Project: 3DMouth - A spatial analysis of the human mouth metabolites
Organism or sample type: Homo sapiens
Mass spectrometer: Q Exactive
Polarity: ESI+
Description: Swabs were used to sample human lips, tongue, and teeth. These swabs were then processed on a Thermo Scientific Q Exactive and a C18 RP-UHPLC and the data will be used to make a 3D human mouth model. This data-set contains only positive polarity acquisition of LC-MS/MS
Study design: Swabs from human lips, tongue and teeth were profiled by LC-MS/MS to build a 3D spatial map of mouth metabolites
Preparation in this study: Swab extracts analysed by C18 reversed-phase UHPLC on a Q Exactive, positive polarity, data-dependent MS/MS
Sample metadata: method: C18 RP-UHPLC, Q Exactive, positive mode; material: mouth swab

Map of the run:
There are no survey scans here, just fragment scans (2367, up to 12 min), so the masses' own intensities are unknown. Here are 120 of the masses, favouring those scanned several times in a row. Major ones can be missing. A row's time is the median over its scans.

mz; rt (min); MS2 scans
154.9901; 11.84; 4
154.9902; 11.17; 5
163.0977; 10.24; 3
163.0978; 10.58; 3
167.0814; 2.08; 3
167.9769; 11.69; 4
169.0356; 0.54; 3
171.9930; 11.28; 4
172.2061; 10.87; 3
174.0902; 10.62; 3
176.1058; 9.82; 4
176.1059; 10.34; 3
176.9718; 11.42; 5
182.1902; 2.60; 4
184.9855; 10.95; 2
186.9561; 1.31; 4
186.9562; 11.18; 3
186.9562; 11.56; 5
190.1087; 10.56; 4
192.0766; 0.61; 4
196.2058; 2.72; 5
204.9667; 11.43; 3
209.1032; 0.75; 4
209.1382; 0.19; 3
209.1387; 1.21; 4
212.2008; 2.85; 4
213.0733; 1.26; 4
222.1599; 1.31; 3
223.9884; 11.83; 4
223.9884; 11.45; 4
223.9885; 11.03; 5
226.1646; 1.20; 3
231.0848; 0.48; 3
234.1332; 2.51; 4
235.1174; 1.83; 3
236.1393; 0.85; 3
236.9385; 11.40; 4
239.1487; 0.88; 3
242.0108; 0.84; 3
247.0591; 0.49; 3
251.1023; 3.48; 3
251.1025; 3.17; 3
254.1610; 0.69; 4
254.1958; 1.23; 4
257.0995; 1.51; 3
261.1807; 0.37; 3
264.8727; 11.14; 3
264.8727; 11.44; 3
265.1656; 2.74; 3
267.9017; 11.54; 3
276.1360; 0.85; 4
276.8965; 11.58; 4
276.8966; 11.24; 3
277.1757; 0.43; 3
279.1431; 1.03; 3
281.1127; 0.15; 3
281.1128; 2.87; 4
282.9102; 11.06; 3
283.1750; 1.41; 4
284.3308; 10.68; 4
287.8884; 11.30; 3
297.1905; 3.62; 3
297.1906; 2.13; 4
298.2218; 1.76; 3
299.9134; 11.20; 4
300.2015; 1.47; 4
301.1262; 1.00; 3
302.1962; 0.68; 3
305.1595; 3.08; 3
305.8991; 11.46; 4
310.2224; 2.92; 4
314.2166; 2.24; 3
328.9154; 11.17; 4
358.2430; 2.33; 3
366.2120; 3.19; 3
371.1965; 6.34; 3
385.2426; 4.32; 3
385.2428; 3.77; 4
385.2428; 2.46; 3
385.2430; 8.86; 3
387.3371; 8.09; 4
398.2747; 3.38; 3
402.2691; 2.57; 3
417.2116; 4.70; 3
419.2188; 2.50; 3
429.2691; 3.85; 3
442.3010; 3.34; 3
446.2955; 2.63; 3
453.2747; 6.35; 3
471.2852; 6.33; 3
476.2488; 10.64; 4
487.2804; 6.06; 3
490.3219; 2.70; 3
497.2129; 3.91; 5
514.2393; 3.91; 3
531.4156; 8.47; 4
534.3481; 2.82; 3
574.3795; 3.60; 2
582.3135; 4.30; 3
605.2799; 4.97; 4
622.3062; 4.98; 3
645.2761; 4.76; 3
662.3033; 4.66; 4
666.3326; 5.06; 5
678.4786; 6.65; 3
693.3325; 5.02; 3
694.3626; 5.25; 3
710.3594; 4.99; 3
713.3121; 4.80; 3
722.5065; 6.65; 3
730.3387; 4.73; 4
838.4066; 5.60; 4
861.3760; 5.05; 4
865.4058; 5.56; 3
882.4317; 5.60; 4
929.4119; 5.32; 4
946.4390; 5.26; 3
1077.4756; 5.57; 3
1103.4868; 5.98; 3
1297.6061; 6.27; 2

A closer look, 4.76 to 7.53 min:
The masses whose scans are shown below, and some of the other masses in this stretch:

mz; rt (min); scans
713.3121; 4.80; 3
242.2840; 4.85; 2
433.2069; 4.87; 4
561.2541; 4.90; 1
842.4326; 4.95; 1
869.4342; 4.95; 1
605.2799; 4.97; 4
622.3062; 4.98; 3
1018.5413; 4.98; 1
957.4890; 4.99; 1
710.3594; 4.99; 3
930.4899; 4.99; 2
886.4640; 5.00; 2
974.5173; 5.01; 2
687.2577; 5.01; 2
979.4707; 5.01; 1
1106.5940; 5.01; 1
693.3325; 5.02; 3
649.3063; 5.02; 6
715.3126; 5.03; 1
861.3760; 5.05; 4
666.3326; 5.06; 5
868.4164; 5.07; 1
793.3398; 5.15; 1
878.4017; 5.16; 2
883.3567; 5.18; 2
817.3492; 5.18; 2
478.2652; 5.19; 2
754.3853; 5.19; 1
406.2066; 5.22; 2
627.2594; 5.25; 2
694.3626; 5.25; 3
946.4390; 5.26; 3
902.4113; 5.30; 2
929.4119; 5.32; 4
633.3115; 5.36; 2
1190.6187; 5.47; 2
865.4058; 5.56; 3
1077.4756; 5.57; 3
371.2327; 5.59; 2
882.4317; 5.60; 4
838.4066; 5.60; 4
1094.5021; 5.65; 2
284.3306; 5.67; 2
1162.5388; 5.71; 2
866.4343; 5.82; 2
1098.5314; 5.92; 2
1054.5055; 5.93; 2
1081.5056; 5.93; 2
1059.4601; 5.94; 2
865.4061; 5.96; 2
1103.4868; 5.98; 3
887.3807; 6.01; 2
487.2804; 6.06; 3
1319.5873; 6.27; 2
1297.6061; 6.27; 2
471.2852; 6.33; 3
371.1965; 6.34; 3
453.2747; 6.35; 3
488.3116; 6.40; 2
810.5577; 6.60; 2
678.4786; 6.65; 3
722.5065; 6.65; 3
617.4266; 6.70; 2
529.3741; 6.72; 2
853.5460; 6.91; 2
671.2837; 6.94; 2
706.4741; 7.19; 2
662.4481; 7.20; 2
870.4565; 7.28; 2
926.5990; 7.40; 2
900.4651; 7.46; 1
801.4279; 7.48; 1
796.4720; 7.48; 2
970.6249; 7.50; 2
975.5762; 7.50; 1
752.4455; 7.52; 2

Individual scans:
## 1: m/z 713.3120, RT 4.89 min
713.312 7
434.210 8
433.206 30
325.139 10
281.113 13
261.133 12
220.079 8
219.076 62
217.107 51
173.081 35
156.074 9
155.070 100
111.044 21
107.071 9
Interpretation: By mass alone: 107.071 C4H11O3+.

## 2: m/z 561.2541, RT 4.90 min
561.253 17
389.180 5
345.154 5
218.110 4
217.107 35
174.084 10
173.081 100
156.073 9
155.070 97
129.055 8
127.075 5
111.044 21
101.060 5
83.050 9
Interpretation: Tentative composition C26H41O13+. This ion alone may not settle the call. Estimated probability 0.73.
Assigned peaks: 561.253 = C26H41O13+ (precursor); 389.180 = C18H29O9+ (C8H12O4 lost); 345.154 = C16H25O8+; 217.107 = C10H17O5+; 129.055 = C6H9O3+; 127.075 = C7H11O2+; 111.044 = C6H7O2+; 101.060 = C5H9O2+; 83.050 = C5H7O+

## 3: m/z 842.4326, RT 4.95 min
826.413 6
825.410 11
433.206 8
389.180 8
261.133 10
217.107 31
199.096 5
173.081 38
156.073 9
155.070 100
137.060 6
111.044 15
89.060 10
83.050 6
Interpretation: Precursor loses NH3 to 825.410. By mass alone: 89.060 C4H9O2+.

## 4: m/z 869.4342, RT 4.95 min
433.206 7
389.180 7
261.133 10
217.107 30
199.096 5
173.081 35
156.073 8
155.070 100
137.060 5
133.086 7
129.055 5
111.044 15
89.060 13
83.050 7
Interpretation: Tentative composition C40H69O20+. This ion alone may not settle the call. Estimated probability 0.67.
Assigned peaks: 433.206 = C20H33O10+; 389.180 = C18H29O9+; 261.133 = C12H21O6+; 217.107 = C10H17O5+; 199.096 = C10H15O4+; 137.060 = C8H9O2+; 129.055 = C6H9O3+; 111.044 = C6H7O2+; 89.060 = C4H9O2+; 83.050 = C5H7O+

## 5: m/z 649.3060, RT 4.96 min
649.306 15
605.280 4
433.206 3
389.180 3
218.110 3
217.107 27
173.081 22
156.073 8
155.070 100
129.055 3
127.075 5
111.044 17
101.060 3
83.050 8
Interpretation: Tentative composition C30H49O15+. Estimated probability 0.66.
Ranked candidates for C30H48O15 [M+H]+: 0.22 O=C1CCCCC(=O)OCCOCCOC(=O)CCCCC(=O)OCCOCCOC(=O)CCCCC(=O)OCCOCCO1 (in silico); 0.78 none of these
Assigned peaks: 649.306 = C30H49O15+ (precursor); 605.280 = C28H45O14+ (C2H4O lost); 217.107 = C10H17O5+; 127.075 = C7H11O2+; 111.044 = C6H7O2+; 83.050 = C5H7O+

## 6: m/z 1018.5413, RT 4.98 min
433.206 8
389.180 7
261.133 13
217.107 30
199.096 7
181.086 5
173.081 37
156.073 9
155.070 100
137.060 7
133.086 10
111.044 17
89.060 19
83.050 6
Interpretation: Tentative composition C46H84NO23+. Estimated probability 0.58.
Assigned peaks: 433.206 = C20H33O10+; 389.180 = C18H29O9+; 261.133 = C12H21O6+; 217.107 = C10H17O5+; 199.096 = C10H15O4+; 181.086 = C10H13O3+; 137.060 = C8H9O2+; 111.044 = C6H7O2+; 89.060 = C4H9O2+; 83.050 = C5H7O+

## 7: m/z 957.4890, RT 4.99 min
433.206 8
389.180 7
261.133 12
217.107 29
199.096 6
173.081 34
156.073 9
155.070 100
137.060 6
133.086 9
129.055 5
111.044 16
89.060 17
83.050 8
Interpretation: Tentative composition C44H77O22+. This ion alone may not settle the call. Estimated probability 0.74.
Assigned peaks: 433.206 = C20H33O10+; 389.180 = C18H29O9+; 261.133 = C12H21O6+; 217.107 = C10H17O5+; 199.096 = C10H15O4+; 137.060 = C8H9O2+; 129.055 = C6H9O3+; 111.044 = C6H7O2+; 89.060 = C4H9O2+; 83.050 = C5H7O+

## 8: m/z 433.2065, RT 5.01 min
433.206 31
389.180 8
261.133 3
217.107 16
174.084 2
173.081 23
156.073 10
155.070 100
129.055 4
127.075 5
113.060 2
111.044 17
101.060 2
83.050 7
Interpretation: Tentatively 1,4,7,14,17,20-hexaoxacyclohexacosane-8,13,21,26-tetrone, O=C1CCCCC(=O)OCCOCCOC(=O)CCCCC(=O)OCCOCCO1 (C20H32O10, [M+H]+). Estimated probability 0.67. Class: Carboxylic acids and derivatives.
Ranked candidates for C20H32O10 [M+H]+: 0.67 1,4,7,14,17,20-hexaoxacyclohexacosane-8,13,21,26-tetrone, O=C1CCCCC(=O)OCCOCCOC(=O)CCCCC(=O)OCCOCCO1; 0.33 none of these
Assigned peaks: 433.206 = C20H33O10+ (precursor); 389.180 = C18H29O9+ (C2H4O lost); 217.107 = C10H17O5+; 129.055 = C6H9O3+; 127.075 = C7H11O2+; 111.044 = C6H7O2+; 83.050 = C5H7O+

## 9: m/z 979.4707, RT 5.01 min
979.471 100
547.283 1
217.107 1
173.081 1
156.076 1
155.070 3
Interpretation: Tentative composition C44H76NaO22+. This ion alone may not settle the call. Estimated probability 0.83.
Assigned peaks: 979.471 = C44H76NaO22+ (precursor); 217.107 = C10H17O5+

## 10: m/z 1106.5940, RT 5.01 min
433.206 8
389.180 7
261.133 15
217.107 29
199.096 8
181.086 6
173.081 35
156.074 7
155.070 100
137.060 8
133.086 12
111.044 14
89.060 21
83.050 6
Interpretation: C50H92NO25+; most likely C50H88O25 as [M+NH4]+. No structure assigned. Estimated probability 0.77.
Assigned peaks: 433.206 = C20H33O10+; 389.180 = C18H29O9+; 261.133 = C12H21O6+; 217.107 = C10H17O5+; 199.096 = C10H15O4+; 181.086 = C10H13O3+; 137.060 = C8H9O2+; 111.044 = C6H7O2+; 89.060 = C4H9O2+; 83.050 = C5H7O+

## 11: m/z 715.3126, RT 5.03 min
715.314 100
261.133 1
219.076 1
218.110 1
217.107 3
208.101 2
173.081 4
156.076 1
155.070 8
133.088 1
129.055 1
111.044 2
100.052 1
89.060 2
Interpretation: C32H52NaO16+; most likely C32H52O16 as [M+Na]+. No structure assigned. Estimated probability 0.88. Class: Carboxylic acids and derivatives. This ion alone may not settle the call.
Assigned peaks: 715.314 = C32H52NaO16+ (precursor); 129.055 = C6H9O3+; 111.044 = C6H7O2+; 89.060 = C4H9O2+

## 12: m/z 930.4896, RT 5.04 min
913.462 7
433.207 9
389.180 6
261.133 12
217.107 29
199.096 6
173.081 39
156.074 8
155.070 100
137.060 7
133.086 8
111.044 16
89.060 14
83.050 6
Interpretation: Tentative composition C42H76NO21+. Estimated probability 0.58.
Assigned peaks: 913.462 = C42H73O21+ (NH3 lost); 433.207 = C20H33O10+; 389.180 = C18H29O9+; 261.133 = C12H21O6+; 217.107 = C10H17O5+; 199.096 = C10H15O4+; 137.060 = C8H9O2+; 111.044 = C6H7O2+; 89.060 = C4H9O2+; 83.050 = C5H7O+

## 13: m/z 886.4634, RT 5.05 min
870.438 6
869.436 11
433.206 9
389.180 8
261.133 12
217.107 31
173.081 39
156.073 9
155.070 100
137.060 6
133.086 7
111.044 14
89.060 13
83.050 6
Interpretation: Tentative composition C40H72NO20+. Estimated probability 0.84.
Assigned peaks: 870.438 = C39H68NO20+ (CH4 lost); 869.436 = C40H69O20+ (NH3 lost); 433.206 = C20H33O10+; 389.180 = C18H29O9+; 261.133 = C12H21O6+; 217.107 = C10H17O5+; 137.060 = C8H9O2+; 111.044 = C6H7O2+; 89.060 = C4H9O2+; 83.050 = C5H7O+

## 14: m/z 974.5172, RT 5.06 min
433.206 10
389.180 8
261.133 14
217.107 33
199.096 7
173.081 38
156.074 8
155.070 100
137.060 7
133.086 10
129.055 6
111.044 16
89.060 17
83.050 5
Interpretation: Tentative composition C44H80NO22+. Estimated probability 0.85.
Assigned peaks: 433.206 = C20H33O10+; 389.180 = C18H29O9+; 261.133 = C12H21O6+; 217.107 = C10H17O5+; 199.096 = C10H15O4+; 137.060 = C8H9O2+; 129.055 = C6H9O3+; 111.044 = C6H7O2+; 89.060 = C4H9O2+; 83.050 = C5H7O+

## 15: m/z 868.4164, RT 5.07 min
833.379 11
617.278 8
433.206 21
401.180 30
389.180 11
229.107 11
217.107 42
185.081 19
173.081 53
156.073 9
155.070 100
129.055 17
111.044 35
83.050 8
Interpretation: Tentative composition C39H66NO20+. Estimated probability 0.85.
Assigned peaks: 833.379 = C39H61O19+ (H2O + NH3 lost); 617.278 = C29H45O14+; 433.206 = C20H33O10+; 401.180 = C19H29O9+; 389.180 = C18H29O9+; 229.107 = C11H17O5+; 217.107 = C10H17O5+; 185.081 = C9H13O4+; 129.055 = C6H9O3+; 111.044 = C6H7O2+; 83.050 = C5H7O+

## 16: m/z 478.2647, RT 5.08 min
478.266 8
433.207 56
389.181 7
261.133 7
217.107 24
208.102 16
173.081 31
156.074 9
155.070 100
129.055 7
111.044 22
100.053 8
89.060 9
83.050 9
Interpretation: Precursor loses C2H7N to 433.207. By mass alone: 89.060 C4H9O2+, 83.050 C5H7O+.

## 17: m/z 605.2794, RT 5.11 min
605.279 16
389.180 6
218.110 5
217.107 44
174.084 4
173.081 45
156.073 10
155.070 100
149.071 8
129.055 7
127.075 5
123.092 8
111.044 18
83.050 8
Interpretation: C28H45O14+; most likely C28H44O14 as [M+H]+. No structure assigned. Estimated probability 0.71.
Assigned peaks: 605.279 = C28H45O14+ (precursor); 389.180 = C18H29O9+; 217.107 = C10H17O5+; 129.055 = C6H9O3+; 127.075 = C7H11O2+; 111.044 = C6H7O2+; 83.050 = C5H7O+

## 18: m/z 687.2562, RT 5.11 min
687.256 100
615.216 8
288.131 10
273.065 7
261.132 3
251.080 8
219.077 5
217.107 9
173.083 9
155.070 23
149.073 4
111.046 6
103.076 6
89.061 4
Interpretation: By mass alone: 111.046 C6H7O2+, 89.061 C4H9O2+. Possible markers: 89.061 (polyethylene glycol unit). Ranked ion formulas (unconfirmed): C25H43N4O18+, score 0.10.

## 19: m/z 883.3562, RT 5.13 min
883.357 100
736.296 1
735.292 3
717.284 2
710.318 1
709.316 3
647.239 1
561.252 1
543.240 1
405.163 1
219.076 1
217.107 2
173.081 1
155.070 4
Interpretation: Unassigned.

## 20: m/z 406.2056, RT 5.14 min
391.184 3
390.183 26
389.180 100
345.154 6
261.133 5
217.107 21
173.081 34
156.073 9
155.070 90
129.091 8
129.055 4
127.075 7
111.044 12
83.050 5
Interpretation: Tentatively 1,4,7,14,17-pentaoxacyclotricosane-8,13,18,23-tetrone, O=C1CCCCC(=O)OCCOC(=O)CCCCC(=O)OCCOCCO1 or a related isomer (C18H28O9, [M+NH4]+). Estimated probability 0.51.
Ranked candidates for C18H28O9 [M+NH4]+: 0.36 1,4,7,14,17-pentaoxacyclotricosane-8,13,18,23-tetrone, O=C1CCCCC(=O)OCCOC(=O)CCCCC(=O)OCCOCCO1; 0.64 none of these
Assigned peaks: 389.180 = C18H29O9+ (NH3 lost); 345.154 = C16H25O8+ (C2H7NO lost); 261.133 = C12H21O6+ (C6H11NO3 lost); 217.107 = C10H17O5+ (C8H15NO4 lost); 129.091 = C7H13O2+; 129.055 = C6H9O3+; 127.075 = C7H11O2+; 111.044 = C6H7O2+; 83.050 = C5H7O+

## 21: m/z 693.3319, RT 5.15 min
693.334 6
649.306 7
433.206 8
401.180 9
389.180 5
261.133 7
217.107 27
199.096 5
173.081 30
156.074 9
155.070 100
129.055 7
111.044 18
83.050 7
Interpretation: Comes out with scan 11, and the two masses fit one molecule, C32H52O16, as [M+Na]+ there and [M+H]+ here. The ion is then C32H53O16+.
Assigned peaks: 693.334 = C32H53O16+ (precursor); 649.306 = C30H49O15+ (C2H4O lost); 433.206 = C20H33O10+; 401.180 = C19H29O9+; 389.180 = C18H29O9+; 261.133 = C12H21O6+; 217.107 = C10H17O5+; 199.096 = C10H15O4+; 129.055 = C6H9O3+; 111.044 = C6H7O2+; 83.050 = C5H7O+

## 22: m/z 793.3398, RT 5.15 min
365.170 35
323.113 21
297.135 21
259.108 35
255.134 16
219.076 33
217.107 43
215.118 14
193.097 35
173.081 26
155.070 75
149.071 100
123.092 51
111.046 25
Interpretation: By mass alone: 111.046 C6H7O2+.

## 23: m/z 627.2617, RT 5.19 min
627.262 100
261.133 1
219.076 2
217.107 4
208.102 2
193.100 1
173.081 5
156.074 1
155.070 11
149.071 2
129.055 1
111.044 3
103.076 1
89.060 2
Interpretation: Tentative composition C28H44NaO14+. This ion alone may not settle the call. Estimated probability 0.71.
Assigned peaks: 627.262 = C28H44NaO14+ (precursor); 129.055 = C6H9O3+; 111.044 = C6H7O2+; 103.076 = C5H11O2+; 89.060 = C4H9O2+

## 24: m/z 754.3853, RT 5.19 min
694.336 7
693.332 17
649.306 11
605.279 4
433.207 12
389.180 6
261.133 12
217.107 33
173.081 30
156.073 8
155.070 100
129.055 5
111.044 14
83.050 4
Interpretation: C34H60NO17+; most likely C34H56O17 as [M+NH4]+. No structure assigned. Estimated probability 0.84.
Assigned peaks: 693.332 = C32H53O16+ (C2H7NO lost); 649.306 = C30H49O15+ (C4H11NO2 lost); 605.279 = C28H45O14+ (C6H15NO3 lost); 433.207 = C20H33O10+; 389.180 = C18H29O9+; 261.133 = C12H21O6+; 217.107 = C10H17O5+; 129.055 = C6H9O3+; 111.044 = C6H7O2+; 83.050 = C5H7O+

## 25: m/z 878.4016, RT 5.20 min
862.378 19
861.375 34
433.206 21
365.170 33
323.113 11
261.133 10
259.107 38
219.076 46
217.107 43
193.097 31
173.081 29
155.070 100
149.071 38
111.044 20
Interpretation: Tentative composition C41H60N5O16+. Estimated probability 0.58.
Assigned peaks: 862.378 = C40H56N5O16+ (CH4 lost); 861.375 = C41H57N4O16+ (NH3 lost); 259.107 = C14H15N2O3+; 219.076 = C11H11N2O3+; 217.107 = C10H17O5+; 193.097 = C10H13N2O2+; 149.071 = C8H9N2O+; 111.044 = C6H7O2+

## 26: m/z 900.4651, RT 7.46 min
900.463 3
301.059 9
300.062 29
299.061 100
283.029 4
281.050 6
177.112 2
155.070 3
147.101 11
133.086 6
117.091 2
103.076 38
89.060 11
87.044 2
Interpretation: Reads as siloxane background ion. Estimated probability 0.95.

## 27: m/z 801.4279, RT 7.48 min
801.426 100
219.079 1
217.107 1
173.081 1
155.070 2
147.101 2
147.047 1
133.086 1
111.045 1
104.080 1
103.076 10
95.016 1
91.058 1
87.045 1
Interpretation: By mass alone: 111.045 C6H7O2+, 87.045 C4H7O2+.

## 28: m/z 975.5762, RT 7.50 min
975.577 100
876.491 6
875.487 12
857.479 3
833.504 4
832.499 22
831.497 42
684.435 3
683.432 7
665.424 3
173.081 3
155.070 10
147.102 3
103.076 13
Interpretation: Unknown.

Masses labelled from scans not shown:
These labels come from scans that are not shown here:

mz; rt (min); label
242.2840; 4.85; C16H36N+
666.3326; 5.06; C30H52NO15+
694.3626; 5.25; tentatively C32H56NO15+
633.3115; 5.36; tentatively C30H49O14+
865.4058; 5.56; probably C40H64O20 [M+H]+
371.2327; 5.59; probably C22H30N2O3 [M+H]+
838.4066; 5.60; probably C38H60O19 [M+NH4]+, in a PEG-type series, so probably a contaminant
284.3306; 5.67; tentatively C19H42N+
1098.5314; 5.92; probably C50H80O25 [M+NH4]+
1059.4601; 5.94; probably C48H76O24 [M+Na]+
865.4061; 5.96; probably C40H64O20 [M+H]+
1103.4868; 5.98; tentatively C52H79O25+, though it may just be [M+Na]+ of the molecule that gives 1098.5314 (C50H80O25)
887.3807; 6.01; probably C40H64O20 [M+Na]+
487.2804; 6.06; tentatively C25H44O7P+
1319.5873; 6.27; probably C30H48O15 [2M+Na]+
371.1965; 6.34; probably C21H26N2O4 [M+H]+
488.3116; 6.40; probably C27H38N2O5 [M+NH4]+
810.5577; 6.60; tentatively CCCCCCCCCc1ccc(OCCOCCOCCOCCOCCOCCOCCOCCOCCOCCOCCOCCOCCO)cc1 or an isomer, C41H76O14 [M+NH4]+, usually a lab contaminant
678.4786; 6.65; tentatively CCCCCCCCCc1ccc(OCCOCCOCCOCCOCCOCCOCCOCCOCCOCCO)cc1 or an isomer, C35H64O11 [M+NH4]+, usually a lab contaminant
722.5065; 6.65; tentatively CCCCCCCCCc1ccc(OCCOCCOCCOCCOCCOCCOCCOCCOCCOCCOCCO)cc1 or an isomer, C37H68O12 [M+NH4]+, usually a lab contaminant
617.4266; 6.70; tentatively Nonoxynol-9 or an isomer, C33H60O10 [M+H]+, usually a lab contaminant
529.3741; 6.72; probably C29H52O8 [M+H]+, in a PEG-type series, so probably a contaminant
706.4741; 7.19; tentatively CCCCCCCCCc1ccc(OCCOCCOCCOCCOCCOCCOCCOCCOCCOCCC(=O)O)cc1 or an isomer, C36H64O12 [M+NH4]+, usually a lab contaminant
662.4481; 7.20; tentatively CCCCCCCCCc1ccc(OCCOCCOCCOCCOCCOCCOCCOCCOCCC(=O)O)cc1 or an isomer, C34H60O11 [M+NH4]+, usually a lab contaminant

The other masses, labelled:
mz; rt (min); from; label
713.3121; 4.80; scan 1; unassigned
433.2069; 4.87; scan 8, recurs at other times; tentatively 1,4,7,14,17,20-hexaoxacyclohexacosane-8,13,21,26-tetrone, C20H32O10 [M+H]+, usually a lab contaminant (perhaps background, or a peak's tail)
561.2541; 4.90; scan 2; tentatively C26H41O13+
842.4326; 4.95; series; likely a PEG-type polymer or detergent, one of a series 44.026 Da apart in neutral mass
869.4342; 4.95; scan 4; tentatively C40H69O20+
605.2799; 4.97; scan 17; probably C28H44O14 [M+H]+
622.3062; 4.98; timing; probably [M+NH4]+ of the molecule that gives 605.2799 (C28H44O14)
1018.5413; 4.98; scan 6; tentatively C46H84NO23+, in a PEG-type series, so probably a contaminant
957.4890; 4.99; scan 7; tentatively C44H77O22+
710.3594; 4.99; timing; probably [M+NH4]+ of the molecule that gives 693.3325 (C32H52O16)
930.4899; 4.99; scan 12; tentatively C42H76NO21+, in a PEG-type series, so probably a contaminant
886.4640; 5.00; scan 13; tentatively C40H72NO20+, in a PEG-type series, so probably a contaminant
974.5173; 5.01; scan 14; tentatively C44H80NO22+, in a PEG-type series, so probably a contaminant
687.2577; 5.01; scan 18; unassigned
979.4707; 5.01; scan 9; tentatively C44H76NaO22+
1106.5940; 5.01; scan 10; probably C50H88O25 [M+NH4]+, in a PEG-type series, so probably a contaminant
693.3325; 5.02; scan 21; probably C32H52O16 [M+H]+
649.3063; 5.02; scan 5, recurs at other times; tentatively C30H49O15+ (perhaps background, or a peak's tail)
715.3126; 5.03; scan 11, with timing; probably [M+Na]+ of the molecule that gives 693.3325 (C32H52O16)
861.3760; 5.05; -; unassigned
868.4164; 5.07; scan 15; tentatively C39H66NO20+
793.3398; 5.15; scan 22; unassigned
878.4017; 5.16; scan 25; tentatively C41H60N5O16+
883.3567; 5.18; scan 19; unassigned
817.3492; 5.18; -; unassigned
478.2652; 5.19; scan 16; unassigned
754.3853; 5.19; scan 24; probably C34H56O17 [M+NH4]+
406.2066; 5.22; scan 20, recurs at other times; tentatively 1,4,7,14,17-pentaoxacyclotricosane-8,13,18,23-tetrone or an isomer, C18H28O9 [M+NH4]+, usually a lab contaminant (perhaps background, or a peak's tail)
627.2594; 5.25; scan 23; tentatively C28H44NaO14+
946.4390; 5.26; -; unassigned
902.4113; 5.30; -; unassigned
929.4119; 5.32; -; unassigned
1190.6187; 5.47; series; likely a PEG-type polymer or detergent, one of a series 44.026 Da apart in neutral mass
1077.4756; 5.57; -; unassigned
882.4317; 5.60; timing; probably [M+NH4]+ of the molecule that gives 865.4058 (C40H64O20)
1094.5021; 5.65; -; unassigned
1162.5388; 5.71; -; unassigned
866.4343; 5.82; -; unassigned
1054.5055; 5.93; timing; probably [M+NH4]+ of the molecule that gives 1059.4601 (C48H76O24)
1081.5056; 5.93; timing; probably [M+H]+ of the molecule that gives 1098.5314 (C50H80O25)
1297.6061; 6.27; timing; probably [2M+H]+ of the molecule that gives 1319.5873 (C30H48O15)
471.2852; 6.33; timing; probably [M+H]+ of the molecule that gives 488.3116 (C27H38N2O5)
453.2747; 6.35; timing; probably [M+H-H2O]+ of the molecule that gives 488.3116 (C27H38N2O5)
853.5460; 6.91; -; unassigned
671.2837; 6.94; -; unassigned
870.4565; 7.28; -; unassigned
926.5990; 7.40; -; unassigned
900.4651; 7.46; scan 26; probably a siloxane background ion, in a PEG-type series, so probably a contaminant
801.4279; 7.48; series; likely a PEG-type polymer or detergent, one of a series 44.026 Da apart in neutral mass
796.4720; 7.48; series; likely a PEG-type polymer or detergent, one of a series 44.026 Da apart in neutral mass
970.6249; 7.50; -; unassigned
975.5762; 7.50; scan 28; unassigned
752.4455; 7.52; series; likely a PEG-type polymer or detergent, one of a series 44.026 Da apart in neutral mass

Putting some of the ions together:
- At 4.97 min, 2 masses probably come from one molecule, C28H44O14: 605.2799 [M+H]+ and 622.3062 [M+NH4]+.
- At 5.02 min, 3 masses probably come from one molecule, C32H52O16: 693.3325 [M+H]+, 715.3126 [M+Na]+ and 710.3594 [M+NH4]+.
- At 5.56 min, 2 masses probably come from one molecule, C40H64O20: 865.4058 [M+H]+ and 882.4317 [M+NH4]+.
- At 5.92 min, 2 masses probably come from one molecule, C50H80O25: 1098.5314 [M+NH4]+ and 1081.5056 [M+H]+.
- At 5.94 min, 2 masses probably come from one molecule, C48H76O24: 1059.4601 [M+Na]+ and 1054.5055 [M+NH4]+.
- At 6.27 min, 2 masses probably come from one molecule, C30H48O15: 1319.5873 [2M+Na]+ and 1297.6061 [2M+H]+.
- At 6.40 min, 3 masses probably come from one molecule, C27H38N2O5: 488.3116 [M+NH4]+, 471.2852 [M+H]+ and 453.2747 [M+H-H2O]+.